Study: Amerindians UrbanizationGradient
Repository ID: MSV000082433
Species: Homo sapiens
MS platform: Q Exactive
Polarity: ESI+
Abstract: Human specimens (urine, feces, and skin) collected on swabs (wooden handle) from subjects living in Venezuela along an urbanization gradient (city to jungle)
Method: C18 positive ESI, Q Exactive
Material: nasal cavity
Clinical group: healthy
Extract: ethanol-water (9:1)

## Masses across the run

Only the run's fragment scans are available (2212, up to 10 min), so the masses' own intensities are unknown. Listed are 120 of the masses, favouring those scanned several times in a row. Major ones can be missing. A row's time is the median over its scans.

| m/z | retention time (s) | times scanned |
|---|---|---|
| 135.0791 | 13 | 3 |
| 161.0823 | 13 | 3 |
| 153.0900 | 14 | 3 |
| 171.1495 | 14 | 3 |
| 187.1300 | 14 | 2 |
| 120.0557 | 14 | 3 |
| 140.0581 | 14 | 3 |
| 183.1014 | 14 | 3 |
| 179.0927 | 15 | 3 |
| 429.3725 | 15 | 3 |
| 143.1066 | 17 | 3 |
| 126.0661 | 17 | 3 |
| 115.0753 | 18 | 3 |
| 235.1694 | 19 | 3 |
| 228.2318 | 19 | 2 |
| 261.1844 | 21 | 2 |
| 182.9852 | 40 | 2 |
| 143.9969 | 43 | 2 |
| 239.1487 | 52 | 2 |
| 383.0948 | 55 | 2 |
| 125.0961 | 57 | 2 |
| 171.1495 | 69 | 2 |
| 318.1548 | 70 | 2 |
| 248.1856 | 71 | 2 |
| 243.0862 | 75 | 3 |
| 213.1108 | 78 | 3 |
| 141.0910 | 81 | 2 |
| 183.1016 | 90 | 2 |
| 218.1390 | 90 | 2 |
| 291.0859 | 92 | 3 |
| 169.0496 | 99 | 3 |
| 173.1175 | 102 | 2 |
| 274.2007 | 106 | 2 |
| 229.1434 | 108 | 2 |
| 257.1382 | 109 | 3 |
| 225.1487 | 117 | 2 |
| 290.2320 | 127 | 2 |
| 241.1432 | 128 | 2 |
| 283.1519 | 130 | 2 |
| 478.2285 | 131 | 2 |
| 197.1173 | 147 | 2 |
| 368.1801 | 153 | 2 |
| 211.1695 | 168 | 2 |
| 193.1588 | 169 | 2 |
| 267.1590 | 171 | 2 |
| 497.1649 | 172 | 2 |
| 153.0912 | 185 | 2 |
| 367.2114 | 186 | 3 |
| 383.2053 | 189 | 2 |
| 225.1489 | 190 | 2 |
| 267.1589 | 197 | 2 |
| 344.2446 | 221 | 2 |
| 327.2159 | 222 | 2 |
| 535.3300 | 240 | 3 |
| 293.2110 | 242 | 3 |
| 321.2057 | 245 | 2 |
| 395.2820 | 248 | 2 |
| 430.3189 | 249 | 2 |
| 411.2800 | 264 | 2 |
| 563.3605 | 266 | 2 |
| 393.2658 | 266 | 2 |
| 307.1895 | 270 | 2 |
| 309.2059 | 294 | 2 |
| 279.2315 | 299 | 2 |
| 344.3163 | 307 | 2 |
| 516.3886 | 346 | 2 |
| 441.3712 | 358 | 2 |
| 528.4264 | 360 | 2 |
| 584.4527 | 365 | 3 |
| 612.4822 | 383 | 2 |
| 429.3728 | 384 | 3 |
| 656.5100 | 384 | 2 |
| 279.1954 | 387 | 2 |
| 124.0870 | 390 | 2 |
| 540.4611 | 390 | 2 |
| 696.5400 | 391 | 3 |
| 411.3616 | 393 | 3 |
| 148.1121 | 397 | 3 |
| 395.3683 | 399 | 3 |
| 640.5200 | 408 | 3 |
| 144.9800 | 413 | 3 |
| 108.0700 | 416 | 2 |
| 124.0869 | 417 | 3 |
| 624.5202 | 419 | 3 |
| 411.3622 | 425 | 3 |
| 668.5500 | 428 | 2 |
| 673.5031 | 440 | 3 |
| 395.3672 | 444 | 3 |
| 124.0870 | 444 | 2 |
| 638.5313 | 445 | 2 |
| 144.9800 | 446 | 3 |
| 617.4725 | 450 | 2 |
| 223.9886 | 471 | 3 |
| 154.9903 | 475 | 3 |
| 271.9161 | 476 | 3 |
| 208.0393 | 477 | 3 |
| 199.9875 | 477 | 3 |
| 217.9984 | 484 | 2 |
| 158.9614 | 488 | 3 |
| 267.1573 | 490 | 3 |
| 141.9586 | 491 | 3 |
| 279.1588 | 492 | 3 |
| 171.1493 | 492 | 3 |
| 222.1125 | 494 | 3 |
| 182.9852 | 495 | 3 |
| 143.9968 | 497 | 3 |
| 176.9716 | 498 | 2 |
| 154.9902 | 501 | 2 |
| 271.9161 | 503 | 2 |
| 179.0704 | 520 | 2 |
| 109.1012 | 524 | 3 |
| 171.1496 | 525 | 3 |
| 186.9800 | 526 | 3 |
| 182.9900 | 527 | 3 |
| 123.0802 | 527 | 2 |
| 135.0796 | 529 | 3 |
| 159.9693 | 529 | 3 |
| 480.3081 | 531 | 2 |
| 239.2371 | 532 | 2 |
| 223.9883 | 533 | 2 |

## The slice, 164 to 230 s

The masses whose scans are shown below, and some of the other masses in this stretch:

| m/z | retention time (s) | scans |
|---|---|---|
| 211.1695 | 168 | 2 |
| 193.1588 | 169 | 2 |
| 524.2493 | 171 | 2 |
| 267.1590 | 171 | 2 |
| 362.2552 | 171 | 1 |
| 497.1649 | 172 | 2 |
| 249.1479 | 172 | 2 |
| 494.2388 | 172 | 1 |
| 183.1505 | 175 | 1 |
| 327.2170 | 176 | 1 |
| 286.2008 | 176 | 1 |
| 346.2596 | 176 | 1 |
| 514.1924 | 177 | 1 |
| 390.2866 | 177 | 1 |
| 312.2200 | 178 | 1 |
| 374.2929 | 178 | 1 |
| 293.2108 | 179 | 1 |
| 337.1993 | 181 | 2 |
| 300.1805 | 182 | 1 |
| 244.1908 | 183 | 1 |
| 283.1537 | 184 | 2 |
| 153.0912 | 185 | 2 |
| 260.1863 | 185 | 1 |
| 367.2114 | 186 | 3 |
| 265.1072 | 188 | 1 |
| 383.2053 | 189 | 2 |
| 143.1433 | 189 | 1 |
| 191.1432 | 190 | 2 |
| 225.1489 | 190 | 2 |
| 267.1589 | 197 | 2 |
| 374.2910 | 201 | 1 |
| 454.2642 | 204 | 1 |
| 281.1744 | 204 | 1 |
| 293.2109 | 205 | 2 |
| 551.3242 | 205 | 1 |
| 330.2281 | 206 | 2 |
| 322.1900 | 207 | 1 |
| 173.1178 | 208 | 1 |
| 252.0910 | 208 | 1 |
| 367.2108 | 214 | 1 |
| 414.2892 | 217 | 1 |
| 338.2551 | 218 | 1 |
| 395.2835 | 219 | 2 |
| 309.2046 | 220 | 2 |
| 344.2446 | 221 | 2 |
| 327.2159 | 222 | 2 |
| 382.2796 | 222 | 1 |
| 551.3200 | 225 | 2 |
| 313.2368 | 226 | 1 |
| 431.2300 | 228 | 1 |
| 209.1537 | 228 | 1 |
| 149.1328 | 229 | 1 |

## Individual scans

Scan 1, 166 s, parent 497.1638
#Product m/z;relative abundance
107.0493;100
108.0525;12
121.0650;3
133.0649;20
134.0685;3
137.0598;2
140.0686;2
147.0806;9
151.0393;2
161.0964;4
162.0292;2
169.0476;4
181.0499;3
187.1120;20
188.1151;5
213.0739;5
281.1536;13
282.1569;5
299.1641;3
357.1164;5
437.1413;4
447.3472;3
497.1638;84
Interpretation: Peaks explained: 187.1120 C13H15O+, 107.0493 C7H7O+. Likely formula C21H30O12 ([M+Na]+, ion C21H30NaO12+). (p = 0.98)

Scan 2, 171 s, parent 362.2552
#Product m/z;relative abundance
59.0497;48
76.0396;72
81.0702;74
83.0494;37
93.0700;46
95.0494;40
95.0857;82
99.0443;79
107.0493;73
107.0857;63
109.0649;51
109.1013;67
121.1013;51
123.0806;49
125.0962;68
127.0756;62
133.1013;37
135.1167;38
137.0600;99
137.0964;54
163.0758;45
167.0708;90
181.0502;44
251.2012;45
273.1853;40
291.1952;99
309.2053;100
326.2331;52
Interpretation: Mass differences fit 2 H2O to 326.2331. Composition C18H36NO6+; not identified further. This scan alone may not settle the call. (p = 0.91)

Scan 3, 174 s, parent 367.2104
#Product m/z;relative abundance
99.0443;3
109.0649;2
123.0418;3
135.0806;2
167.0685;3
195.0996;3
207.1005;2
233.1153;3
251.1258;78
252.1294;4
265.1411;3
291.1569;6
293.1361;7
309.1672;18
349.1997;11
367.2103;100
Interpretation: Mass differences fit H2O to 349.1997. Fragments: 349.1997 C18H30NaO5+, 309.1672 C15H26NaO5+, 293.1361 C14H22NaO5+, 291.1569 C15H24NaO4+, 251.1258 C12H20NaO4+, 167.0685 C7H12NaO3+. Likely formula C18H32O6 ([M+Na]+, ion C18H32NaO6+). (p = 0.87)

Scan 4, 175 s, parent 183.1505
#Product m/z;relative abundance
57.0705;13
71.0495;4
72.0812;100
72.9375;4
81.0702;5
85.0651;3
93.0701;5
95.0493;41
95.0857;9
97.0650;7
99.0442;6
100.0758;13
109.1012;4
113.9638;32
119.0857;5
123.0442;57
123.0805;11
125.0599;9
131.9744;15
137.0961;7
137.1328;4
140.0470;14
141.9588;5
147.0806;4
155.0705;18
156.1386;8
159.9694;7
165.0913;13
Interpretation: Best ion formula, uncertain: C10H19N2O+. (p = 0.89)

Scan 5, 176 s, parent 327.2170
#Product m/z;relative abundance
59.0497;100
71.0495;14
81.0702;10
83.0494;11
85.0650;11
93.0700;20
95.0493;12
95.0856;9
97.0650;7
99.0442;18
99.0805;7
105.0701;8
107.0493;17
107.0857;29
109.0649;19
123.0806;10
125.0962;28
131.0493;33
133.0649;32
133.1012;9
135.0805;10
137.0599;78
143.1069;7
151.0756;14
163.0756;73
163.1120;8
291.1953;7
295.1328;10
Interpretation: Fragments: 163.0756 C10H11O2+, 137.0599 C8H9O2+, 59.0497 C3H7O+. Likely formula C18H30O5 ([M+H]+, ion C18H31O5+). (p = 0.80)

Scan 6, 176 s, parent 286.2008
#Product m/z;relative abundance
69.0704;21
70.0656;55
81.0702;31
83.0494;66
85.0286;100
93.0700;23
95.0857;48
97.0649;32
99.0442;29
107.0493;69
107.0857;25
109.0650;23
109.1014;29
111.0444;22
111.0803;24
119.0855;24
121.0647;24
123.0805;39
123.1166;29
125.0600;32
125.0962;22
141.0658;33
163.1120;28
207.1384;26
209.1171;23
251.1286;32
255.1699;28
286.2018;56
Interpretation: Assigned product ions: 107.0493 C7H7O+, 85.0286 C4H5O2+, 83.0494 C5H7O+, 70.0656 C4H8N+. Best ion formula, uncertain: C15H28NO4+. (p = 0.68).
Possible structures for C15H24O4 [M+NH4]+ (probability):
CC(C)(O)C1=CC2C(C)(O)CCC(O)C2(C)CC1=O, p=0.06
Heyneanone B, CC1=CC(=O)C(=C(C)C)CC(O)C(C)(O)CCC1O, p=0.05
not listed, p=0.89

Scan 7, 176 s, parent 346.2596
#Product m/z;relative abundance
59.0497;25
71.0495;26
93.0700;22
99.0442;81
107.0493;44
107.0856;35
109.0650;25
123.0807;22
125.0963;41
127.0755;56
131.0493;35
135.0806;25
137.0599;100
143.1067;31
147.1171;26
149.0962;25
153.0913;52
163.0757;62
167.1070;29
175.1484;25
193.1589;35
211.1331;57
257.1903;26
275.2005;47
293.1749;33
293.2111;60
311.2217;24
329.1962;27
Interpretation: Mass differences fit H2O + NH3 to 311.2217. Likely formula C18H32O5 ([M+NH4]+, ion C18H36NO5+). (p = 0.87)

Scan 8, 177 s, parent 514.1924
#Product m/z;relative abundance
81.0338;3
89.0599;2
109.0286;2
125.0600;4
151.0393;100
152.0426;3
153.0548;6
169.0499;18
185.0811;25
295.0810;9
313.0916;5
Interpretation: Assigned ions: 313.0916 C14H17O8+, 295.0810 C14H15O7+, 185.0811 C9H13O4+, 169.0499 C8H9O4+, 153.0548 C8H9O3+, 151.0393 C8H7O3+. [M+NH4]+ of C23H28O12; a weak lead is COc1cc(C(=O)OCC2OC(Oc3cc(OC)c(OC)c(OC)c3)C(O)C(O)C2O)ccc1O or something close to it. (p = 0.53).
Possible structures for C23H28O12 [M+NH4]+ (probability):
COc1cc(C(=O)OCC2OC(Oc3cc(OC)c(OC)c(OC)c3)C(O)C(O)C2O)ccc1O, p=0.30
not listed, p=0.70

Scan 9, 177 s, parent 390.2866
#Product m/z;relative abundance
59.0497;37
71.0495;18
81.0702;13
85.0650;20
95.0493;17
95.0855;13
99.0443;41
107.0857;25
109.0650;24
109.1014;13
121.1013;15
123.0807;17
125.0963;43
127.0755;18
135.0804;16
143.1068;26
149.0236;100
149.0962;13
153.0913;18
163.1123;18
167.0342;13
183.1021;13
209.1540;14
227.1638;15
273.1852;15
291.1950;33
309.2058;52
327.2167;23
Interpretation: Best ion formula, uncertain: C20H40NO6+. This scan alone may not settle the call. (p = 0.87)

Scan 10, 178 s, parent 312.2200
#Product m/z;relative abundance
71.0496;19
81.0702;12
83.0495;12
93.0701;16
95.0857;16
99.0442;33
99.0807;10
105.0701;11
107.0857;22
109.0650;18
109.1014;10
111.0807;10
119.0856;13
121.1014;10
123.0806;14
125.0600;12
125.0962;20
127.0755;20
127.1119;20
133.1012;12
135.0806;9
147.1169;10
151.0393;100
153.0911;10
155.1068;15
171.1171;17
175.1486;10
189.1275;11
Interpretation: Low-mass fragments fit 119.0856 C9H11+, 107.0857 C8H11+, 95.0857 C7H11+, 93.0701 C7H9+, 71.0496 C4H7O+.

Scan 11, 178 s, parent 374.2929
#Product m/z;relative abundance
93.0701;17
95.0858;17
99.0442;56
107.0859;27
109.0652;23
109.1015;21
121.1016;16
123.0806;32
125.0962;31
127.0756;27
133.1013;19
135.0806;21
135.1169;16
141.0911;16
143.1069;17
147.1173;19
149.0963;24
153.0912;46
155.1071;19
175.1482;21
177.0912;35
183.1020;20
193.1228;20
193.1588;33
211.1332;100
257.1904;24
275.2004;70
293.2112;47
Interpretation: Low-mass fragments fit 147.1173 C11H15+, 127.0756 C7H11O2+, 109.1015 C8H13+, 109.0652 C7H9O+, 107.0859 C8H11+.

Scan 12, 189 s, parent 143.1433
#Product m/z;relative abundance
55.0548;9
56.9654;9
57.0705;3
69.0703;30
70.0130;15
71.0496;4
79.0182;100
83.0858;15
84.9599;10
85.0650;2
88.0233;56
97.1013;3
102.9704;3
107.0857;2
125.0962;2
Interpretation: Assigned product ions: 83.0858 C6H11+, 69.0703 C5H9+, 55.0548 C4H7+. Likely formula C9H18O ([M+H]+, ion C9H19O+). Some main peaks are unassigned, so the spectrum may be mixed.

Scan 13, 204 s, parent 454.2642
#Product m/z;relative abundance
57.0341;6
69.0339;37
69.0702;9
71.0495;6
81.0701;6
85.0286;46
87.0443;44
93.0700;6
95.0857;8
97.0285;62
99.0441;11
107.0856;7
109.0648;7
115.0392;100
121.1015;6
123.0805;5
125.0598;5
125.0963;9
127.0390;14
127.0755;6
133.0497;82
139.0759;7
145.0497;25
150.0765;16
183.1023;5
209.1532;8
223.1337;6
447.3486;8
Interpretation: Likely formula C20H36O10 ([M+NH4]+, ion C20H40NO10+). This scan alone may not settle the call. (p = 0.83)

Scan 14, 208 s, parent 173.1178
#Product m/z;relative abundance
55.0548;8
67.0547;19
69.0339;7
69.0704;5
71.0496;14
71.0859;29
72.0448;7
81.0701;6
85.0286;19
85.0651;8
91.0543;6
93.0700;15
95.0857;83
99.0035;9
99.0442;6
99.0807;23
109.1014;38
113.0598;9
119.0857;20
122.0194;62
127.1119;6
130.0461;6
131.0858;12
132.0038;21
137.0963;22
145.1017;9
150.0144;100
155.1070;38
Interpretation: Mass differences fit H2O to 155.1070, 2 H2O to 137.0963, 3 H2O to 119.0857, CH2O2 + H2O to 109.1014. Peaks explained: 155.1070 C9H15O2+, 109.1014 C8H13+, 95.0857 C7H11+, 71.0859 C5H11+. Likely formula C9H16O3 ([M+H]+, ion C9H17O3+). (p = 0.97)

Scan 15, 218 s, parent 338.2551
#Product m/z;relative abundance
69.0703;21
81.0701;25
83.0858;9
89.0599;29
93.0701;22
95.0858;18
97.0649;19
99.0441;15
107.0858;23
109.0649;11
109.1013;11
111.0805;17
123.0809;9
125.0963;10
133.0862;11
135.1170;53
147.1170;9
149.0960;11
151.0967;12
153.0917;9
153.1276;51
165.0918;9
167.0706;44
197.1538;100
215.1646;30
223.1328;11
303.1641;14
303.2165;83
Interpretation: Peaks explained: 303.2165 C16H31O5+, 167.0706 C9H11O3+, 153.1276 C10H17O+, 135.1170 C10H15+. Best ion formula, uncertain: C16H36NO6+. (p = 0.53)

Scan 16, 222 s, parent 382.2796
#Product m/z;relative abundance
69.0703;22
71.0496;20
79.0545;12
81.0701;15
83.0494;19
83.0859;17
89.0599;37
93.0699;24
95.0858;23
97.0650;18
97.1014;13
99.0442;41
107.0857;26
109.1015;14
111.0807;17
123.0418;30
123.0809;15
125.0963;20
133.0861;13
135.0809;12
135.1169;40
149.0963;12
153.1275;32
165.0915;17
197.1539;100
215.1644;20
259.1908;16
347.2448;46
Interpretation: Best ion formula, uncertain: C18H40NO7+. This ion alone may not settle the call. (p = 0.57)

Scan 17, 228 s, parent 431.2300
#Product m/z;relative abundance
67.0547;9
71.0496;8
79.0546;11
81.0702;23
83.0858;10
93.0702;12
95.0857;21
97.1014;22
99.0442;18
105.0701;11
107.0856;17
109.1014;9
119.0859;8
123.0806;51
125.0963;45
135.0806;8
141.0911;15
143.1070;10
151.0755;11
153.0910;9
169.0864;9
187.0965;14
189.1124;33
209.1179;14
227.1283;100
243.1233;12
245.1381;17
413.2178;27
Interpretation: Peaks explained: 413.2178 C21H33O8+, 227.1283 C12H19O4+, 189.1124 C9H17O4+, 97.1014 C7H13+, 95.0857 C7H11+, 81.0702 C6H9+. Best ion formula, uncertain: C21H35O9+.

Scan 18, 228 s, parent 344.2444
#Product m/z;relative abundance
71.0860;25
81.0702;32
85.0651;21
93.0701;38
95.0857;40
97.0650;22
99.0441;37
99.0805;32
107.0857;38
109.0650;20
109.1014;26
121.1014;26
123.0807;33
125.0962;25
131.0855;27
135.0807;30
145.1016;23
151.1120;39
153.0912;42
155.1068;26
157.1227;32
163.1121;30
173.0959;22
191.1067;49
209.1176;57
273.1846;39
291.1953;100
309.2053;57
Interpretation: Assigned product ions: 309.2053 C18H29O4+, 291.1953 C18H27O3+. Likely formula C18H30O5 ([M+NH4]+, ion C18H34NO5+). (p = 0.77)

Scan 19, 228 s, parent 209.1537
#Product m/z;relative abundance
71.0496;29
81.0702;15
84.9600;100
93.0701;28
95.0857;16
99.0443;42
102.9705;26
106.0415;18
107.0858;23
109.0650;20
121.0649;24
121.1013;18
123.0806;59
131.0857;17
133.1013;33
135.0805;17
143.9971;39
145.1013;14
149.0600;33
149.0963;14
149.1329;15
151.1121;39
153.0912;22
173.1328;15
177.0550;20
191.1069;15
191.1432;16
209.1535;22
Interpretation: Mass differences fit H2O to 191.1432, 2 H2O to 173.1328, C4H8 to 153.0912, C2H4O2 to 149.1329. Assigned product ions: 151.1121 C10H15O+, 99.0443 C5H7O2+. Likely formula C13H20O2 ([M+H]+, ion C13H21O2+). (p = 0.77).
Possible structures for C13H20O2 [M+H]+ (probability):
CC(=O)C=CC12OC1(C)CCCC2(C)C, p=0.24
hydroxy-beta-ionone, CC(=O)C=CC1=C(C)CC(O)CC1(C)C, p=0.09
not listed, p=0.67

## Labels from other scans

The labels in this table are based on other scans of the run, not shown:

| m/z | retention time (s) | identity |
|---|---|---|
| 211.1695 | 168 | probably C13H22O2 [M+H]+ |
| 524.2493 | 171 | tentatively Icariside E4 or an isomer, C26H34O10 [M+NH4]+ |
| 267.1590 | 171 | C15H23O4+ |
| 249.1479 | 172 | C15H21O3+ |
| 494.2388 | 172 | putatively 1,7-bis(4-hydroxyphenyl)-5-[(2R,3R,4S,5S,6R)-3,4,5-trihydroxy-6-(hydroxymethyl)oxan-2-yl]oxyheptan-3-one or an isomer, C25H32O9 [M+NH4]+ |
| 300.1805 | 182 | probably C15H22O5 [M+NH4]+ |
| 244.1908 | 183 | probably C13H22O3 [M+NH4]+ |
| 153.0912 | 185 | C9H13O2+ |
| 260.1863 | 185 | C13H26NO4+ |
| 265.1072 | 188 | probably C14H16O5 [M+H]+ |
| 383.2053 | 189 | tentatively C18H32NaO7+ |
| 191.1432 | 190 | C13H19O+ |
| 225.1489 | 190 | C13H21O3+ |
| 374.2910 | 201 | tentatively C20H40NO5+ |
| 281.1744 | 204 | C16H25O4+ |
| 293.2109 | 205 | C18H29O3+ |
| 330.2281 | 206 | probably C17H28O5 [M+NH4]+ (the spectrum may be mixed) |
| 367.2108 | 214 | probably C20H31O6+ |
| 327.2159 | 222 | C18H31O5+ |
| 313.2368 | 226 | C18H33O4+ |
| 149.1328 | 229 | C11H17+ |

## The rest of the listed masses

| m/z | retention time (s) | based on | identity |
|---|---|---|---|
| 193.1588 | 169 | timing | probably [M+H-H2O]+ of the molecule that gives 211.1695 (C13H22O2) |
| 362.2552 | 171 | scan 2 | probably C18H36NO6+ |
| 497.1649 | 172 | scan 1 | probably C21H30O12 [M+Na]+ |
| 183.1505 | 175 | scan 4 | tentatively C10H19N2O+ |
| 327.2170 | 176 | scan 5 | probably C18H30O5 [M+H]+ |
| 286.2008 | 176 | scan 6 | tentatively C15H28NO4+ |
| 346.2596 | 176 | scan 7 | probably C18H32O5 [M+NH4]+ |
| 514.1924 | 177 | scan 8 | tentatively COc1cc(C(=O)OCC2OC(Oc3cc(OC)c(OC)c(OC)c3)C(O)C(O)C2O)ccc1O or an isomer, C23H28O12 [M+NH4]+ |
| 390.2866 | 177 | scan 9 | tentatively C20H40NO6+ |
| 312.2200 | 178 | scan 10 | unassigned |
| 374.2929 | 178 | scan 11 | unassigned |
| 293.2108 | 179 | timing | probably [M+H-2H2O]+ of the molecule that gives 346.2596 (C18H32O5) |
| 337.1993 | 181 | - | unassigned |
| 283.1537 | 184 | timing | probably [M+H]+ of the molecule that gives 300.1805 (C15H22O5) |
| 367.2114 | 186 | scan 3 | probably C18H32O6 [M+Na]+ |
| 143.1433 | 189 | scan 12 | probably C9H18O [M+H]+ (the spectrum may be mixed) |
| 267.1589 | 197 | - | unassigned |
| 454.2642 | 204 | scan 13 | probably C20H36O10 [M+NH4]+ |
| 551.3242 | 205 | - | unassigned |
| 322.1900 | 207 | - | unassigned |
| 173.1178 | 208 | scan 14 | probably C9H16O3 [M+H]+ |
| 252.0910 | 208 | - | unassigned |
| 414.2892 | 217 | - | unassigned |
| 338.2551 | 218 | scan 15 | tentatively C16H36NO6+ |
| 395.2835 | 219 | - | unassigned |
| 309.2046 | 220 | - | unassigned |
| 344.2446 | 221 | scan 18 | probably C18H30O5 [M+NH4]+ |
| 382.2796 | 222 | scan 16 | tentatively C18H40NO7+ |
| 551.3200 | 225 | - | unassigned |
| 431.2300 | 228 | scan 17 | tentatively C21H35O9+ |
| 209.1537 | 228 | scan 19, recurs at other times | probably C13H20O2 [M+H]+ (perhaps background, or a peak's tail) |

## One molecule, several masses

- At 168 s, 2 masses probably come from one molecule, C13H22O2: 211.1695 [M+H]+ and 193.1588 [M+H-H2O]+.
- At 176 s, 2 masses probably come from one molecule, C18H32O5: 346.2596 [M+NH4]+ and 293.2108 [M+H-2H2O]+.
- At 182 s, 2 masses probably come from one molecule, C15H22O5: 300.1805 [M+NH4]+ and 283.1537 [M+H]+.